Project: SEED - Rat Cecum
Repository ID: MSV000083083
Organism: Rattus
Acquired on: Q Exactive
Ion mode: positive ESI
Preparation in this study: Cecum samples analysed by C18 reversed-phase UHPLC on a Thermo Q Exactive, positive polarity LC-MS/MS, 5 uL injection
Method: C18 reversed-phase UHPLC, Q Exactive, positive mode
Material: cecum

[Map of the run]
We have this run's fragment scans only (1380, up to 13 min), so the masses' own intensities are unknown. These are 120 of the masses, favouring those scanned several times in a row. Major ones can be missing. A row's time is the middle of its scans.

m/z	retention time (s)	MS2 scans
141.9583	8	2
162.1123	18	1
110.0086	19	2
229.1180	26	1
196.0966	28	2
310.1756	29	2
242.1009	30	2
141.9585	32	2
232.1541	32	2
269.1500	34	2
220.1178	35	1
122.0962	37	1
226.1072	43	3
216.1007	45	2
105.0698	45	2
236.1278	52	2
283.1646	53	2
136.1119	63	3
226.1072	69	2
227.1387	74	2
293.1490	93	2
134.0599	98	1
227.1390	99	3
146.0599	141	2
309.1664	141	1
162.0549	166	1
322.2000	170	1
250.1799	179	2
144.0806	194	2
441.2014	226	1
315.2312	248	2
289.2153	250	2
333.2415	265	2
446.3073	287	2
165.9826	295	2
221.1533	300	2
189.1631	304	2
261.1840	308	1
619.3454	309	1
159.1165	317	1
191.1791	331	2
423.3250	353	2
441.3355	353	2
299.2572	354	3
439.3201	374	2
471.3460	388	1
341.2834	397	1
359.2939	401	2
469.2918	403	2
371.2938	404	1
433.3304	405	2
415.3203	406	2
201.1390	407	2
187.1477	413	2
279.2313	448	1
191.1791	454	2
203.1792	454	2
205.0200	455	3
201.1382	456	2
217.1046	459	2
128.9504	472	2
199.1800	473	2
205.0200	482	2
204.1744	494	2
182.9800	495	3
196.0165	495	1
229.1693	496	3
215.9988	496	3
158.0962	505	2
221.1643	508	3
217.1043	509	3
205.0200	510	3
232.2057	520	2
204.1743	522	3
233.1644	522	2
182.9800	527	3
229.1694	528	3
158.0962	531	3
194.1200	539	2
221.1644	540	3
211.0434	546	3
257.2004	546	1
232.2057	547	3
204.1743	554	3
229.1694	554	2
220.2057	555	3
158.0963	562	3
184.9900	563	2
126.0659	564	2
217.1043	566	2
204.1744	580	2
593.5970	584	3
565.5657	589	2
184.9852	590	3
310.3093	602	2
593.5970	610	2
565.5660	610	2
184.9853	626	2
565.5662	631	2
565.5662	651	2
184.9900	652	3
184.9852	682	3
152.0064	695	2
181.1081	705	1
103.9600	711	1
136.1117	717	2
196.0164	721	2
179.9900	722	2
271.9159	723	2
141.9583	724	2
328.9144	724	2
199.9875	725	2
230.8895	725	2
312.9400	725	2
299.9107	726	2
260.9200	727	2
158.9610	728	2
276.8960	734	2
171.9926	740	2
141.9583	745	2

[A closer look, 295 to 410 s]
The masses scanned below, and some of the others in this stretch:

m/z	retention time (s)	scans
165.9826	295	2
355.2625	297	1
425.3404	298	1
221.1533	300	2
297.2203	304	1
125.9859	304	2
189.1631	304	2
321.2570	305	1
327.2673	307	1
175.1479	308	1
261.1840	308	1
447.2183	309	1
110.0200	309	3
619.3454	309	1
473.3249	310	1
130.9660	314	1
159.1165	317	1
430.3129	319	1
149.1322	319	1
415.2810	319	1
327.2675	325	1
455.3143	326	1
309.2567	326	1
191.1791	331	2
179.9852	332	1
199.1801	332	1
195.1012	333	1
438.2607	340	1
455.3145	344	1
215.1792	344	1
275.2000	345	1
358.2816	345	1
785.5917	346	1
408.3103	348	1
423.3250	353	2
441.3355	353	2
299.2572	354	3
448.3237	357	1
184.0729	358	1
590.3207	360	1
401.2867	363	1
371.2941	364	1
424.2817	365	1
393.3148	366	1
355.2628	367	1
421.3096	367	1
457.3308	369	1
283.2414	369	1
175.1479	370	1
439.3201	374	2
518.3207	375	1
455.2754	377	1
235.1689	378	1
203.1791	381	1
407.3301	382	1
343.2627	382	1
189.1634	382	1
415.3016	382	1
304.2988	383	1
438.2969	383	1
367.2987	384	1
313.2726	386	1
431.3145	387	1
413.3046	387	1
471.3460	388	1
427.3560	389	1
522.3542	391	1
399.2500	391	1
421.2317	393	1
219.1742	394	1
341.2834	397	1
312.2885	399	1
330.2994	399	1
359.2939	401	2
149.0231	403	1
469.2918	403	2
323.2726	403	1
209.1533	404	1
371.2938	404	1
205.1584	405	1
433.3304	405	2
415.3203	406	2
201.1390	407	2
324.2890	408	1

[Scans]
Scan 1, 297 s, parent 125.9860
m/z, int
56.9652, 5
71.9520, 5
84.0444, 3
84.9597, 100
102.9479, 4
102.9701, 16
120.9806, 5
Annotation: Probably not a sample metabolite as such: calcium adduct ion, CaC3H4NO2+. Estimated probability 0.65.

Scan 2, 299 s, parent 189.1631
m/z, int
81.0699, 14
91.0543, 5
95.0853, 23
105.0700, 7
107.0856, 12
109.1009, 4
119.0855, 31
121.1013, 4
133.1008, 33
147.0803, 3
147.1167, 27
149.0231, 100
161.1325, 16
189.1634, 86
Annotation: Ion formula C14H21+; adduct and structure open. Estimated probability 1.00.
Annotated peaks:
189.1634 = C14H21+ precursor
161.1325 = C12H17+ (loss of C2H4)
147.1167 = C11H15+ (loss of C3H6)
133.1008 = C10H13+ (loss of C4H8)
119.0855 = C9H11+ (loss of C5H10)
109.1009 = C8H13+ (loss of C6H8)
107.0856 = C8H11+ (loss of C6H10)
105.0700 = C8H9+ (loss of C6H12)
95.0853 = C7H11+ (loss of C7H10)
91.0543 = C7H7+ (loss of C7H14)
81.0699 = C6H9+ (loss of C8H12)
Structure candidates for C14H22O [M+H-H2O]+, most likely first:
C=C(C)C1CCC2(C)CCC(O)C=C2C1 (9%)
CC1(O)CCC2C=CCC3C(C21)C3(C)C (in silico) (3%)
CC1=CC2(C=CC(C)O2)C(C(C)C)CC1 (3%)
not listed (85%)

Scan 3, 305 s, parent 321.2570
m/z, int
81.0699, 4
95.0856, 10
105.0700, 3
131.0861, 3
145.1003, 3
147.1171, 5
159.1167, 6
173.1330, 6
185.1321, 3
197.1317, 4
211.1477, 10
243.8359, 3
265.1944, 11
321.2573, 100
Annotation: Tentative composition C24H33+. Estimated probability 0.87.
Annotated peaks:
321.2573 = C24H33+ precursor
265.1944 = C20H25+ (loss of C4H8)
211.1477 = C16H19+ (loss of C8H14)
197.1317 = C15H17+ (loss of C9H16)
185.1321 = C14H17+ (loss of C10H16)
173.1330 = C13H17+ (loss of C11H16)
159.1167 = C12H15+ (loss of C12H18)
147.1171 = C11H15+ (loss of C13H18)
145.1003 = C11H13+ (loss of C13H20)
131.0861 = C10H11+ (loss of C14H22)
105.0700 = C8H9+
95.0856 = C7H11+
81.0699 = C6H9+

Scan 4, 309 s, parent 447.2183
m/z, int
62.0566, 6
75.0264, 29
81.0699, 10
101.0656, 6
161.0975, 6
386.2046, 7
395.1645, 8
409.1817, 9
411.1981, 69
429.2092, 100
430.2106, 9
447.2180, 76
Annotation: Losses from the precursor: 2 H2O to 411.1981. Small ions: 81.0699 C6H9+. Formula candidates: C25H35O5S+, score 0.15. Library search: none.

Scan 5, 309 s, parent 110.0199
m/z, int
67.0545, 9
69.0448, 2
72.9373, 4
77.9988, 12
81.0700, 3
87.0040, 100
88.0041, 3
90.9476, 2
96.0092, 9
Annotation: Reads as inorganic or metal-containing ion. This scan alone may not settle the call. Estimated probability 0.90.

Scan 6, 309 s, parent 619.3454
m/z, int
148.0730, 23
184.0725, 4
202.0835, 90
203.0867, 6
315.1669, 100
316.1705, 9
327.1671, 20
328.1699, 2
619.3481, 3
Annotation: [M+Na]+ of C33H48N4O6, probably Stercobilinogen, CCC1C(=O)NC(Cc2[nH]c(Cc3[nH]c(CC4NC(=O)C(C)C4CC)c(C)c3CCC(=O)O)c(CCC(=O)O)c2C)C1C. Estimated probability 0.77.
Annotated peaks:
619.3481 = C33H48N4NaO6+ precursor
327.1671 = C17H24N2NaO3+
202.0835 = C10H13NNaO2+
148.0730 = C7H11NNaO+
Structure candidates for C33H48N4O6 [M+Na]+, most likely first:
Stercobilinogen, CCC1C(=O)NC(Cc2[nH]c(Cc3[nH]c(CC4NC(=O)C(C)C4CC)c(C)c3CCC(=O)O)c(CCC(=O)O)c2C)C1C (77%)
not listed (23%)

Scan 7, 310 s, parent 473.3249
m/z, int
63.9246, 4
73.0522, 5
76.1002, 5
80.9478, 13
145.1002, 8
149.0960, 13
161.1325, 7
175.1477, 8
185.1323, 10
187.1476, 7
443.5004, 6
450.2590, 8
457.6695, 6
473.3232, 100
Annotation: Tentative composition C29H45O5+. Estimated probability 0.62.
Annotated peaks:
473.3232 = C29H45O5+ precursor
187.1476 = C14H19+
185.1323 = C14H17+
175.1477 = C13H19+
161.1325 = C12H17+
149.0960 = C10H13O+
145.1002 = C11H13+
Structure candidates for C29H44O5 [M+H]+, most likely first:
CC1(C)CCC2(C(=O)O)C(O)CC3C(=CCC4C3(C)CCC3C(C)(C=O)C(O)CCC34C)C2C1 (7%)
CC1CCC2(C(=O)O)C(O)CC3(C)C(=CCC4C5(C)CCC(O)C(C)(C=O)C5CCC43C)C2C1 (4%)
not listed (89%)

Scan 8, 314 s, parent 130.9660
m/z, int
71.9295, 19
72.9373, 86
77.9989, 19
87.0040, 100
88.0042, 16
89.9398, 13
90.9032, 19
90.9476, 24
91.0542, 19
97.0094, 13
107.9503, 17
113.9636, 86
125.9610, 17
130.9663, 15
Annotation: Reads as inorganic or metal-containing ion. Estimated probability 0.80.

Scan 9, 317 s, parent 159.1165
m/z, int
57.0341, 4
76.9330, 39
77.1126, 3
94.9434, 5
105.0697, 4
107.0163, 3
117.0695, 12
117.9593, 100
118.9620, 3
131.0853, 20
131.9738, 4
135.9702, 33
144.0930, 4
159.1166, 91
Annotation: Ion formula C12H15+; adduct and structure open. This scan alone may not settle the call. Much of the strong signal is not assigned to this ion.

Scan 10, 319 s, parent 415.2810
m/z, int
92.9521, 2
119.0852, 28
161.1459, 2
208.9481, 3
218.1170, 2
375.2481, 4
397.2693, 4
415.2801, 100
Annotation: Tentative composition C24H40NaO4+. Estimated probability 0.50.
Annotated peaks:
415.2801 = C24H40NaO4+ precursor
397.2693 = C24H38NaO3+ (loss of H2O)
119.0852 = C9H11+

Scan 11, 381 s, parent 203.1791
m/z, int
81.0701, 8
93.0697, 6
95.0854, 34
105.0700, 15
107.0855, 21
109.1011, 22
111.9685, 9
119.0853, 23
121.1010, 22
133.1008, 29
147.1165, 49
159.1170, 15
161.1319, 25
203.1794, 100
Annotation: Ion formula C15H23+; adduct and structure open. Estimated probability 1.00.
Annotated peaks:
203.1794 = C15H23+ precursor
161.1319 = C12H17+ (loss of C3H6)
159.1170 = C12H15+ (loss of C3H8)
147.1165 = C11H15+ (loss of C4H8)
133.1008 = C10H13+ (loss of C5H10)
121.1010 = C9H13+ (loss of C6H10)
119.0853 = C9H11+ (loss of C6H12)
109.1011 = C8H13+ (loss of C7H10)
107.0855 = C8H11+ (loss of C7H12)
105.0700 = C8H9+ (loss of C7H14)
95.0854 = C7H11+ (loss of C8H12)
93.0697 = C7H9+ (loss of C8H14)
81.0701 = C6H9+ (loss of C9H14)

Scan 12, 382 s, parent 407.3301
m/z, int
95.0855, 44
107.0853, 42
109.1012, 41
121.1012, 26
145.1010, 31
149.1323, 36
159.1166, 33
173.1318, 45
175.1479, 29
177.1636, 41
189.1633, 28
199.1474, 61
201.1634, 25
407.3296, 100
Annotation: Ion formula C29H43O+; adduct and structure open. Estimated probability 0.99.
Annotated peaks:
407.3296 = C29H43O+ precursor
201.1634 = C15H21+
199.1474 = C15H19+
189.1633 = C14H21+
177.1636 = C13H21+
175.1479 = C13H19+
173.1318 = C13H17+
159.1166 = C12H15+
149.1323 = C11H17+
145.1010 = C11H13+
121.1012 = C9H13+
109.1012 = C8H13+
107.0853 = C8H11+
95.0855 = C7H11+

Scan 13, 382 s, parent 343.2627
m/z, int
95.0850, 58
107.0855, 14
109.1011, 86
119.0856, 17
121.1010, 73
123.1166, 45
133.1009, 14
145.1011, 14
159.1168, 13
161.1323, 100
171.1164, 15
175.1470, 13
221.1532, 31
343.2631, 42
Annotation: Ion formula C23H35O2+; adduct and structure open. Estimated probability 0.98.
Annotated peaks:
343.2631 = C23H35O2+ precursor
221.1532 = C14H21O2+ (loss of C9H14)
175.1470 = C13H19+ (loss of C10H16O2)
171.1164 = C13H15+ (loss of C10H20O2)
161.1323 = C12H17+ (loss of C11H18O2)
159.1168 = C12H15+ (loss of C11H20O2)
145.1011 = C11H13+ (loss of C12H22O2)
133.1009 = C10H13+
123.1166 = C9H15+
121.1010 = C9H13+
119.0856 = C9H11+
109.1011 = C8H13+
107.0855 = C8H11+
95.0850 = C7H11+

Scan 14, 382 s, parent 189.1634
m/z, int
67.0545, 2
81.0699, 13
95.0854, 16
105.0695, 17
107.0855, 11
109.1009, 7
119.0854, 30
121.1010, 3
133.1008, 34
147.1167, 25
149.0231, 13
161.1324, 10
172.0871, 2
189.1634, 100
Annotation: Ion formula C14H21+; adduct and structure open. Estimated probability 1.00.
Annotated peaks:
189.1634 = C14H21+ precursor
161.1324 = C12H17+ (loss of C2H4)
147.1167 = C11H15+ (loss of C3H6)
133.1008 = C10H13+ (loss of C4H8)
121.1010 = C9H13+ (loss of C5H8)
119.0854 = C9H11+ (loss of C5H10)
109.1009 = C8H13+ (loss of C6H8)
107.0855 = C8H11+ (loss of C6H10)
105.0695 = C8H9+ (loss of C6H12)
95.0854 = C7H11+ (loss of C7H10)
81.0699 = C6H9+ (loss of C8H12)
67.0545 = C5H7+ (loss of C9H14)
Structure candidates for C14H22O [M+H-H2O]+, most likely first:
C=C(C)C1CCC2(C)CCC(O)C=C2C1 (9%)
CC1(O)CCC2C=CCC3C(C21)C3(C)C (in silico) (3%)
CC1=CC2(C=CC(C)O2)C(C(C)C)CC1 (3%)
not listed (85%)

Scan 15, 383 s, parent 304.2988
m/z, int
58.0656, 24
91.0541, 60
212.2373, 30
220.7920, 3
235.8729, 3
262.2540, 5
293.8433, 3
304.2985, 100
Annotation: Benzododecinium, CCCCCCCCCCCC[N+](C)(C)Cc1ccccc1 or a close isomer (C21H38N, [M]+). Estimated probability 0.96.
Annotated peaks:
304.2985 = C21H38N+ precursor
212.2373 = C14H30N+ (loss of C7H8)
91.0541 = C7H7+
58.0656 = C3H8N+

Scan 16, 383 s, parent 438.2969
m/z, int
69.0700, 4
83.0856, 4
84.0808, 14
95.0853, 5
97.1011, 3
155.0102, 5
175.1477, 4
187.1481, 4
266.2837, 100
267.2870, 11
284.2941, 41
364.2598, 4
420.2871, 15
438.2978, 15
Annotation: [M+H]+ of C21H44NO6P. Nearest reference: LPE O-16:1; the fit is partial.
Annotated peaks:
438.2978 = C21H45NO6P+ precursor
420.2871 = C21H43NO5P+ (loss of H2O)
364.2598 = C18H39NO4P+ (loss of C3H6O2)
284.2941 = C18H38NO+ (loss of C3H7O5P)
266.2837 = C18H36N+ (loss of C3H9O6P)
155.0102 = C3H8O5P+
97.1011 = C7H13+
95.0853 = C7H11+
84.0808 = C5H10N+
83.0856 = C6H11+

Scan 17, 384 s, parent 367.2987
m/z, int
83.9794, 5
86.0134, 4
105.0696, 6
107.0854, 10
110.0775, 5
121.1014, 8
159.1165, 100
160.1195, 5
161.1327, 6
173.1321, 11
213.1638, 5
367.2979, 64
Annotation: Tentative composition C26H39O+. Estimated probability 0.67.
Annotated peaks:
367.2979 = C26H39O+ precursor
213.1638 = C16H21+ (loss of C10H18O)
173.1321 = C13H17+ (loss of C13H22O)
161.1327 = C12H17+
159.1165 = C12H15+
121.1014 = C9H13+
107.0854 = C8H11+
105.0696 = C8H9+

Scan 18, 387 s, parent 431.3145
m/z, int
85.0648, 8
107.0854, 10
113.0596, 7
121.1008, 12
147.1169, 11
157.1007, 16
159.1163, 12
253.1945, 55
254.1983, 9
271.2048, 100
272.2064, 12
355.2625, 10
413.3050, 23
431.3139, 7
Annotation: Ion formula C27H43O4+; adduct and structure open. Estimated probability 1.00. Likely class: Steroids and steroid derivatives.
Annotated peaks:
431.3139 = C27H43O4+ precursor
413.3050 = C27H41O3+ (loss of H2O)
355.2625 = C24H35O2+ (loss of C3H8O2)
271.2048 = C19H27O+ (loss of C8H16O3)
253.1945 = C19H25+ (loss of C8H18O4)
159.1163 = C12H15+
157.1007 = C12H13+
147.1169 = C11H15+
121.1008 = C9H13+
113.0596 = C6H9O2+
107.0854 = C8H11+
85.0648 = C5H9O+

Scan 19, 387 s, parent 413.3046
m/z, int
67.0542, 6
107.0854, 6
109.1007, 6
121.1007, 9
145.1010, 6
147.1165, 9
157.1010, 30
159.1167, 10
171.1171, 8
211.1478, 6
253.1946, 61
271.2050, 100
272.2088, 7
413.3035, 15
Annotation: Ion formula C27H41O3+; adduct and structure open. Estimated probability 1.00. Likely class: Steroids and steroid derivatives.
Annotated peaks:
413.3035 = C27H41O3+ precursor
271.2050 = C19H27O+ (loss of C8H14O2)
253.1946 = C19H25+ (loss of C8H16O3)
211.1478 = C16H19+
171.1171 = C13H15+
159.1167 = C12H15+
157.1010 = C12H13+
147.1165 = C11H15+
145.1010 = C11H13+
121.1007 = C9H13+
109.1007 = C8H13+
107.0854 = C8H11+
67.0542 = C5H7+
Structure candidates for C27H40O3 [M+H]+, most likely first:
C=C1CCC2(OC1)OC1CC3C4CC=C5CCCC(O)C5(C)C4CCC3(C)C1C2C (24%)
Episceptrumgenin, C=C1CCC2(OC1)OC1CC3C4CC=C5CC(O)CCC5(C)C4CCC3(C)C1C2C (19%)
not listed (57%)

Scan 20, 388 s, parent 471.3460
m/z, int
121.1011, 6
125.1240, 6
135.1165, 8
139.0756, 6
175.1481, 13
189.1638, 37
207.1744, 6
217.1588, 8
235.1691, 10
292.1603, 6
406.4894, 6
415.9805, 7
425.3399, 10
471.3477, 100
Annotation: Ion formula C30H47O4+; adduct and structure open. Estimated probability 1.00.
Annotated peaks:
471.3477 = C30H47O4+ precursor
425.3399 = C29H45O2+ (loss of CH2O2)
235.1691 = C15H23O2+
217.1588 = C15H21O+
207.1744 = C14H23O+
189.1638 = C14H21+
175.1481 = C13H19+
139.0756 = C8H11O2+
135.1165 = C10H15+
121.1011 = C9H13+
Structure candidates for C30H46O4 [M+H]+, most likely first:
CC1(OC=O)CCC2(C)CCC3(C)C(=CC(=O)C4C5(C)CCC(O)C(C)(C)C5CCC43C)C2C1 (13%)
CC1(C)CCC2(C(=O)O)CCC3(C)C(=CC(=O)C4C5(C)CCC(O)C(C)(C)C5CCC43C)C2C1 (9%)
enoxolone, CC1(C(=O)O)CCC2(C)CCC3(C)C(=CC(=O)C4C5(C)CCC(O)C(C)(C)C5CCC43C)C2C1 (8%)
not listed (70%)

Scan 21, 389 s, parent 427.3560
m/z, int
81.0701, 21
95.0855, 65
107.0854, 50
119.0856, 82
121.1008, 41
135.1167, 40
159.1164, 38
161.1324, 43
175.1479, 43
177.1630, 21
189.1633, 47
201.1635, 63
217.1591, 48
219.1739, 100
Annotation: Ion formula C29H47O2+; adduct and structure open. Estimated probability 1.00. Likely class: Prenol lipids.
Annotated peaks:
219.1739 = C15H23O+
217.1591 = C15H21O+
201.1635 = C15H21+
189.1633 = C14H21+
177.1630 = C13H21+
175.1479 = C13H19+
161.1324 = C12H17+
159.1164 = C12H15+
135.1167 = C10H15+
121.1008 = C9H13+
119.0856 = C9H11+
107.0854 = C8H11+
95.0855 = C7H11+
81.0701 = C6H9+

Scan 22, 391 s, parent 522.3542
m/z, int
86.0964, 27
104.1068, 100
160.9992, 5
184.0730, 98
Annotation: Ion formula C26H53NO7P+; adduct and structure open. Estimated probability 1.00. Likely class: Glycerophospholipids.
Annotated peaks:
184.0730 = C5H15NO4P+
160.9992 = C5H6O4P+
104.1068 = C5H14NO+
86.0964 = C5H12N+

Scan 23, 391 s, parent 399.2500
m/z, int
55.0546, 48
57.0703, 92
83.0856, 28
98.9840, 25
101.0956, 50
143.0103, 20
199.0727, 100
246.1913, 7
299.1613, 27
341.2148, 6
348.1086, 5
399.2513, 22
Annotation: Tri(butoxyethyl)phosphate, CCCCOCCOP(=O)(OCCOCCCC)OCCOCCCC; C18H39O7P, [M+H]+. No standard was run. Estimated probability 0.97. Likely class: Organic phosphoric acids and derivatives.
Annotated peaks:
399.2513 = C18H40O7P+ precursor
299.1613 = C12H28O6P+ (loss of C6H12O)
199.0727 = C6H16O5P+
143.0103 = C2H8O5P+
101.0956 = C6H13O+
98.9840 = H4O4P+
83.0856 = C6H11+
57.0703 = C4H9+
55.0546 = C4H7+
Structure candidates for C18H39O7P [M+H]+, most likely first:
Tri(butoxyethyl)phosphate, CCCCOCCOP(=O)(OCCOCCCC)OCCOCCCC (97%)
not listed (3%)

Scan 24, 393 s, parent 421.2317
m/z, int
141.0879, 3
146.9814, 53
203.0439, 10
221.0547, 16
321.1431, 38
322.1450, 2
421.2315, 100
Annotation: Elutes with scan 23, and together they fit one molecule, C18H39O7P, as [M+H]+ there and [M+Na]+ here. That would make the ion C18H39NaO7P+.
Annotated peaks:
421.2315 = C18H39NaO7P+ precursor
321.1431 = C12H27NaO6P+ (loss of C6H12O)
221.0547 = C6H15NaO5P+
203.0439 = C6H13NaO4P+
146.9814 = C2H5NaO4P+
141.0879 = C6H14NaO2+
Structure candidates for C18H39O7P [M+Na]+, most likely first:
Tri(butoxyethyl)phosphate, CCCCOCCOP(=O)(OCCOCCCC)OCCOCCCC (17%)
not listed (83%)

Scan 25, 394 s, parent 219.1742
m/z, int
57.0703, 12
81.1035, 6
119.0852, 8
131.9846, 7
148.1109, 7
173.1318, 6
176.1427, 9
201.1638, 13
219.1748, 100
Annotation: Ion formula C15H23O+; adduct and structure open. Estimated probability 0.97.
Annotated peaks:
219.1748 = C15H23O+ precursor
201.1638 = C15H21+ (loss of H2O)
173.1318 = C13H17+ (loss of C2H6O)
119.0852 = C9H11+ (loss of C6H12O)
57.0703 = C4H9+ (loss of C11H14O)
Structure candidates for C15H22O [M+H]+, most likely first:
CC1=CC23OC(CCC2(C)C)C(C)=C3CC1 (9%)
2-(5-tert-butyl-2-methylphenyl)-2-methyloxetane, Cc1ccc(C(C)(C)C)cc1C1(C)CCO1 (4%)
not listed (87%)

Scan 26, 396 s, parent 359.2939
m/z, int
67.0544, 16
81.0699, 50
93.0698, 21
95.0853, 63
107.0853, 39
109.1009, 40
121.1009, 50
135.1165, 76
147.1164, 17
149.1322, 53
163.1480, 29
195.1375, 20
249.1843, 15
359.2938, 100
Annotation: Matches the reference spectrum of Lithocholic acid. Formula C24H40O3, ion [M+H-H2O]+, structure CC(CCC(=O)O)C1CCC2C3CCC4CC(O)CCC4(C)C3CCC12C. Isomers are not excluded.
Annotated peaks:
359.2938 = C24H39O2+ precursor
249.1843 = C16H25O2+ (loss of C8H14)
195.1375 = C12H19O2+ (loss of C12H20)
163.1480 = C12H19+ (loss of C12H20O2)
149.1322 = C11H17+
147.1164 = C11H15+
135.1165 = C10H15+
121.1009 = C9H13+
109.1009 = C8H13+
107.0853 = C8H11+
95.0853 = C7H11+
93.0698 = C7H9+
81.0699 = C6H9+
67.0544 = C5H7+

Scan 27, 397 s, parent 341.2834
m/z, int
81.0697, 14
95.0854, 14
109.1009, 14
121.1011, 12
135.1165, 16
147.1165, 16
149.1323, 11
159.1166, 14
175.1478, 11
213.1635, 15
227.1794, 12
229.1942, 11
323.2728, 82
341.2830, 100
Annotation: Ion formula C24H37O+; adduct and structure open. Estimated probability 1.00. Likely class: Steroids and steroid derivatives.
Annotated peaks:
341.2830 = C24H37O+ precursor
323.2728 = C24H35+ (loss of H2O)
229.1942 = C17H25+ (loss of C7H12O)
227.1794 = C17H23+ (loss of C7H14O)
213.1635 = C16H21+ (loss of C8H16O)
175.1478 = C13H19+ (loss of C11H18O)
159.1166 = C12H15+ (loss of C12H22O)
149.1323 = C11H17+ (loss of C13H20O)
147.1165 = C11H15+ (loss of C13H22O)
135.1165 = C10H15+
121.1011 = C9H13+
109.1009 = C8H13+
95.0854 = C7H11+
81.0697 = C6H9+
Structure candidates, most likely first:
CC(CCC=O)C1CCC2C3CCC4CC(O)CCC4(C)C3=CCC12C as [M+H-H2O]+ (4%)
CC(=O)CCCC1CCC2C3CC=C4CC(O)CCC4(C)C3CCC12C as [M+H-H2O]+ (3%)
Lithocholic acid, CC(CCC(=O)O)C1CCC2C3CCC4CC(O)CCC4(C)C3CCC12C as [M+H-2H2O]+ (3%)
not listed (90%)

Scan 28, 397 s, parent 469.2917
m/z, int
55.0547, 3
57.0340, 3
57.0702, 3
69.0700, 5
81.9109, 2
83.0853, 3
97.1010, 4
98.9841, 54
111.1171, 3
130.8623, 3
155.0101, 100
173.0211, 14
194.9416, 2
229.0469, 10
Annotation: Lipid LPG O-16:1 (C22H45O8P, [M+H]+); chains and positions are not fixed. Estimated probability 0.92.
Annotated peaks:
229.0469 = C6H14O7P+
173.0211 = C3H10O6P+
155.0101 = C3H8O5P+
98.9841 = H4O4P+
97.1010 = C7H13+
69.0700 = C5H9+

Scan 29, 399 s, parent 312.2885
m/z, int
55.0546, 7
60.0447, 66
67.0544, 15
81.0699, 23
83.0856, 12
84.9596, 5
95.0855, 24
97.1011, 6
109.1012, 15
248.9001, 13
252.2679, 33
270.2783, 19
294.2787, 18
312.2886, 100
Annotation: Ion formula C19H38NO2+; adduct and structure open. Estimated probability 0.99.
Annotated peaks:
312.2886 = C19H38NO2+ precursor
294.2787 = C19H36NO+ (loss of H2O)
270.2783 = C17H36NO+ (loss of C2H2O)
252.2679 = C17H34N+ (loss of C2H4O2)
109.1012 = C8H13+
97.1011 = C7H13+
95.0855 = C7H11+
83.0856 = C6H11+
81.0699 = C6H9+
67.0544 = C5H7+
60.0447 = C2H6NO+
55.0546 = C4H7+

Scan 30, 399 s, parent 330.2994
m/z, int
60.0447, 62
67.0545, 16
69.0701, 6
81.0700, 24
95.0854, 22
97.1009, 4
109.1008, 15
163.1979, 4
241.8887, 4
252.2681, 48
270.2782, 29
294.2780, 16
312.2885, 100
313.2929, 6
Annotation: Likely formula C19H39NO3 ([M+H]+, ion C19H40NO3+). Estimated probability 0.99. Likely class: Sphingolipids.
Annotated peaks:
312.2885 = C19H38NO2+ (loss of H2O)
294.2780 = C19H36NO+ (loss of 2 H2O)
270.2782 = C17H36NO+ (loss of C2H4O2)
252.2681 = C17H34N+ (loss of C2H6O3)
109.1008 = C8H13+
97.1009 = C7H13+
95.0854 = C7H11+
81.0700 = C6H9+
69.0701 = C5H9+
67.0545 = C5H7+
60.0447 = C2H6NO+

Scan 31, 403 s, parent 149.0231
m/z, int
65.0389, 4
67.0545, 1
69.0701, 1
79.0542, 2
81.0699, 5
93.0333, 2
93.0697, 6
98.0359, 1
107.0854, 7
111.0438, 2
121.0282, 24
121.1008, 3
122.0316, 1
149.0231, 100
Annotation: Ion formula C8H5O3+; adduct and structure open. Estimated probability 1.00.
Annotated peaks:
149.0231 = C8H5O3+ precursor
121.0282 = C7H5O2+ (loss of CO)
93.0333 = C6H5O+ (loss of C2O2)
65.0389 = C5H5+ (loss of C3O3)

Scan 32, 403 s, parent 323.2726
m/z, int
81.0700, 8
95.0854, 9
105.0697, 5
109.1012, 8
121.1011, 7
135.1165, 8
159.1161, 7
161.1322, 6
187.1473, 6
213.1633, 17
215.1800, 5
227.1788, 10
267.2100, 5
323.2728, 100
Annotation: Ion formula C24H35+; adduct and structure open. Estimated probability 0.94.
Annotated peaks:
323.2728 = C24H35+ precursor
267.2100 = C20H27+ (loss of C4H8)
227.1788 = C17H23+ (loss of C7H12)
215.1800 = C16H23+ (loss of C8H12)
213.1633 = C16H21+ (loss of C8H14)
187.1473 = C14H19+ (loss of C10H16)
161.1322 = C12H17+ (loss of C12H18)
159.1161 = C12H15+ (loss of C12H20)
135.1165 = C10H15+ (loss of C14H20)
121.1011 = C9H13+
109.1012 = C8H13+
105.0697 = C8H9+
95.0854 = C7H11+
81.0700 = C6H9+

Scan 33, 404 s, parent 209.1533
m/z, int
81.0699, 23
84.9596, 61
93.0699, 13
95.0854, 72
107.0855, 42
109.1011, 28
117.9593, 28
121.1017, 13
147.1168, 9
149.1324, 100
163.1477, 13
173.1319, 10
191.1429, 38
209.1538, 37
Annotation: Ion formula C13H21O2+; adduct and structure open. Estimated probability 1.00.
Annotated peaks:
209.1538 = C13H21O2+ precursor
191.1429 = C13H19O+ (loss of H2O)
173.1319 = C13H17+ (loss of 2 H2O)
163.1477 = C12H19+ (loss of CH2O2)
149.1324 = C11H17+ (loss of C2H4O2)
147.1168 = C11H15+ (loss of C2H6O2)
121.1017 = C9H13+ (loss of C4H8O2)
109.1011 = C8H13+ (loss of C5H8O2)
107.0855 = C8H11+ (loss of C5H10O2)
95.0854 = C7H11+ (loss of C6H10O2)
93.0699 = C7H9+ (loss of C6H12O2)
81.0699 = C6H9+ (loss of C7H12O2)

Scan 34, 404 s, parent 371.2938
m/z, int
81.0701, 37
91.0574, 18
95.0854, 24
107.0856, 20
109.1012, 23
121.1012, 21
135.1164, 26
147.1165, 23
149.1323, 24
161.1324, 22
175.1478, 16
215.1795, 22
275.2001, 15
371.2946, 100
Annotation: Ion formula C25H39O2+; adduct and structure open. Estimated probability 1.00. Likely class: Steroids and steroid derivatives.
Annotated peaks:
371.2946 = C25H39O2+ precursor
275.2001 = C18H27O2+ (loss of C7H12)
215.1795 = C16H23+ (loss of C9H16O2)
175.1478 = C13H19+ (loss of C12H20O2)
161.1324 = C12H17+
149.1323 = C11H17+
147.1165 = C11H15+
135.1164 = C10H15+
121.1012 = C9H13+
109.1012 = C8H13+
107.0856 = C8H11+
95.0854 = C7H11+
81.0701 = C6H9+

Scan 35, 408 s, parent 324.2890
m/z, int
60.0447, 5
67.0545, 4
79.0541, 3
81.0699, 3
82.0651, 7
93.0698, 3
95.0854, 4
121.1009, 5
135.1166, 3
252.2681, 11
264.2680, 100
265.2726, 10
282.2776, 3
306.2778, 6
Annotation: C20H39NO3, seen as [M+H-H2O]+: Cer 18:1;O2/2:0. Double-bond positions are not determined.
Annotated peaks:
306.2778 = C20H36NO+ (loss of H2O)
282.2776 = C18H36NO+ (loss of C2H2O)
264.2680 = C18H34N+ (loss of C2H4O2)
252.2681 = C17H34N+ (loss of C3H4O2)
135.1166 = C10H15+ (loss of C10H23NO2)
121.1009 = C9H13+
95.0854 = C7H11+
93.0698 = C7H9+
81.0699 = C6H9+
79.0541 = C6H7+
67.0545 = C5H7+
60.0447 = C2H6NO+

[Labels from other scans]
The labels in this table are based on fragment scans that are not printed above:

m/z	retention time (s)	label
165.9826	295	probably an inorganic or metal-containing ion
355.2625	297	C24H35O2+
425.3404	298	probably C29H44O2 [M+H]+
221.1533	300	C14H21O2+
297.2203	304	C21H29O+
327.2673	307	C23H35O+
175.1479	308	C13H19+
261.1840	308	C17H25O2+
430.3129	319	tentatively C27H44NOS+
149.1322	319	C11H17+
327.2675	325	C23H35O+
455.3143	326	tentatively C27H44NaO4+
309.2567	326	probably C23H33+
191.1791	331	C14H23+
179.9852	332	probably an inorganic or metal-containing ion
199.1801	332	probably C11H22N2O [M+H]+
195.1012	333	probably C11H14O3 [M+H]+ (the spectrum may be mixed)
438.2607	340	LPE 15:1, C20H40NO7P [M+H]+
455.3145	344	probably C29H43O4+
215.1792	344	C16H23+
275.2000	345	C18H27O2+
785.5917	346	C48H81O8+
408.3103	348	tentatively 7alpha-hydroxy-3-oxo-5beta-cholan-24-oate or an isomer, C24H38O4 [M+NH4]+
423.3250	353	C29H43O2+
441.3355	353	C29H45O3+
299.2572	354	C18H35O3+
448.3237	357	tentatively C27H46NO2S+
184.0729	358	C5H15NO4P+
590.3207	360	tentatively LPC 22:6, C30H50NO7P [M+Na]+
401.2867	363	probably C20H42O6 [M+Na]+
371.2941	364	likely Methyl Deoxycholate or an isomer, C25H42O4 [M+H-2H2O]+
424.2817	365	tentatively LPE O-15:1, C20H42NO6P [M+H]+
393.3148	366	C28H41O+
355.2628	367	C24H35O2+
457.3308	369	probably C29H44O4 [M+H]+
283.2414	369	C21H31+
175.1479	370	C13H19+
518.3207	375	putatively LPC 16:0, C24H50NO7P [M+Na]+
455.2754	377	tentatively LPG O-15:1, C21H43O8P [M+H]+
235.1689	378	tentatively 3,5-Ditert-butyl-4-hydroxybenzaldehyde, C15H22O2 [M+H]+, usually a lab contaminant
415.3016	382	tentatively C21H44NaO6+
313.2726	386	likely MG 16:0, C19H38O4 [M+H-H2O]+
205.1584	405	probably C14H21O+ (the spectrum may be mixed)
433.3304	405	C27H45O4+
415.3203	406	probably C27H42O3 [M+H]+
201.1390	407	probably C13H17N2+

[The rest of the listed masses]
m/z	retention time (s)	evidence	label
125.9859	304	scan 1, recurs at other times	probably a calcium adduct ion (perhaps background, or a peak's tail)
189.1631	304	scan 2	C14H21+
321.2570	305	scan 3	tentatively C24H33+
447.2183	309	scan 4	not assigned
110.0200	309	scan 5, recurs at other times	probably an inorganic or metal-containing ion (perhaps background, or a peak's tail)
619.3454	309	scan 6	likely Stercobilinogen, C33H48N4O6 [M+Na]+
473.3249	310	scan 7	tentatively C29H45O5+
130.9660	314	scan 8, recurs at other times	probably an inorganic or metal-containing ion (perhaps background, or a peak's tail)
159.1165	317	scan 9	probably C12H15+ (the spectrum may be mixed)
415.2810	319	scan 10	tentatively C24H40NaO4+
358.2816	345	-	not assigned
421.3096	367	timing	probably [M+H-2H2O]+ of the molecule that gives 457.3308 (C29H44O4)
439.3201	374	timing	probably [M+H-H2O]+ of the molecule that gives 457.3308 (C29H44O4)
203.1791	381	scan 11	C15H23+
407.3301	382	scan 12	C29H43O+
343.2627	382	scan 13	C23H35O2+
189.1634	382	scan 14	C14H21+
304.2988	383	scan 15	Benzododecinium or an isomer, C21H38N [M]+, usually a lab contaminant
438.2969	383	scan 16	tentatively LPE O-16:1 or an isomer, C21H44NO6P [M+H]+
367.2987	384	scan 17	tentatively C26H39O+
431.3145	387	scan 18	C27H43O4+
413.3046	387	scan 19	C27H41O3+
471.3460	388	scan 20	C30H47O4+
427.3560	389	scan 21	C29H47O2+
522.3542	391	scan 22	C26H53NO7P+
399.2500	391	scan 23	Tri(butoxyethyl)phosphate, C18H39O7P [M+H]+, usually a lab contaminant
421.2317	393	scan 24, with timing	probably [M+Na]+ of the molecule that gives 399.2500 (Tri(butoxyethyl)phosphate), usually a lab contaminant
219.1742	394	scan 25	C15H23O+
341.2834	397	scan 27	C24H37O+
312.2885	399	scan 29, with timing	probably [M+H-H2O]+ of the molecule that gives 330.2994 (C19H39NO3)
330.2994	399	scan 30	probably C19H39NO3 [M+H]+
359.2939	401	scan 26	putatively Lithocholic acid, C24H40O3 [M+H-H2O]+
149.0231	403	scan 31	C8H5O3+
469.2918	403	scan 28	LPG O-16:1, C22H45O8P [M+H]+
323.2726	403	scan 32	C24H35+
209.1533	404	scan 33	C13H21O2+
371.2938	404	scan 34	C25H39O2+
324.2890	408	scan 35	putatively Cer 18:1;O2/2:0, C20H39NO3 [M+H-H2O]+

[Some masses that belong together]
- At 369 s, 3 masses probably come from one molecule, C29H44O4: 457.3308 [M+H]+, 439.3201 [M+H-H2O]+ and 421.3096 [M+H-2H2O]+.
- At 391 s, 2 masses probably come from one molecule, Tri(butoxyethyl)phosphate (C18H39O7P), usually a lab contaminant: 399.2500 [M+H]+ and 421.2317 [M+Na]+.
- At 399 s, 2 masses probably come from one molecule, C19H39NO3: 330.2994 [M+H]+ and 312.2885 [M+H-H2O]+.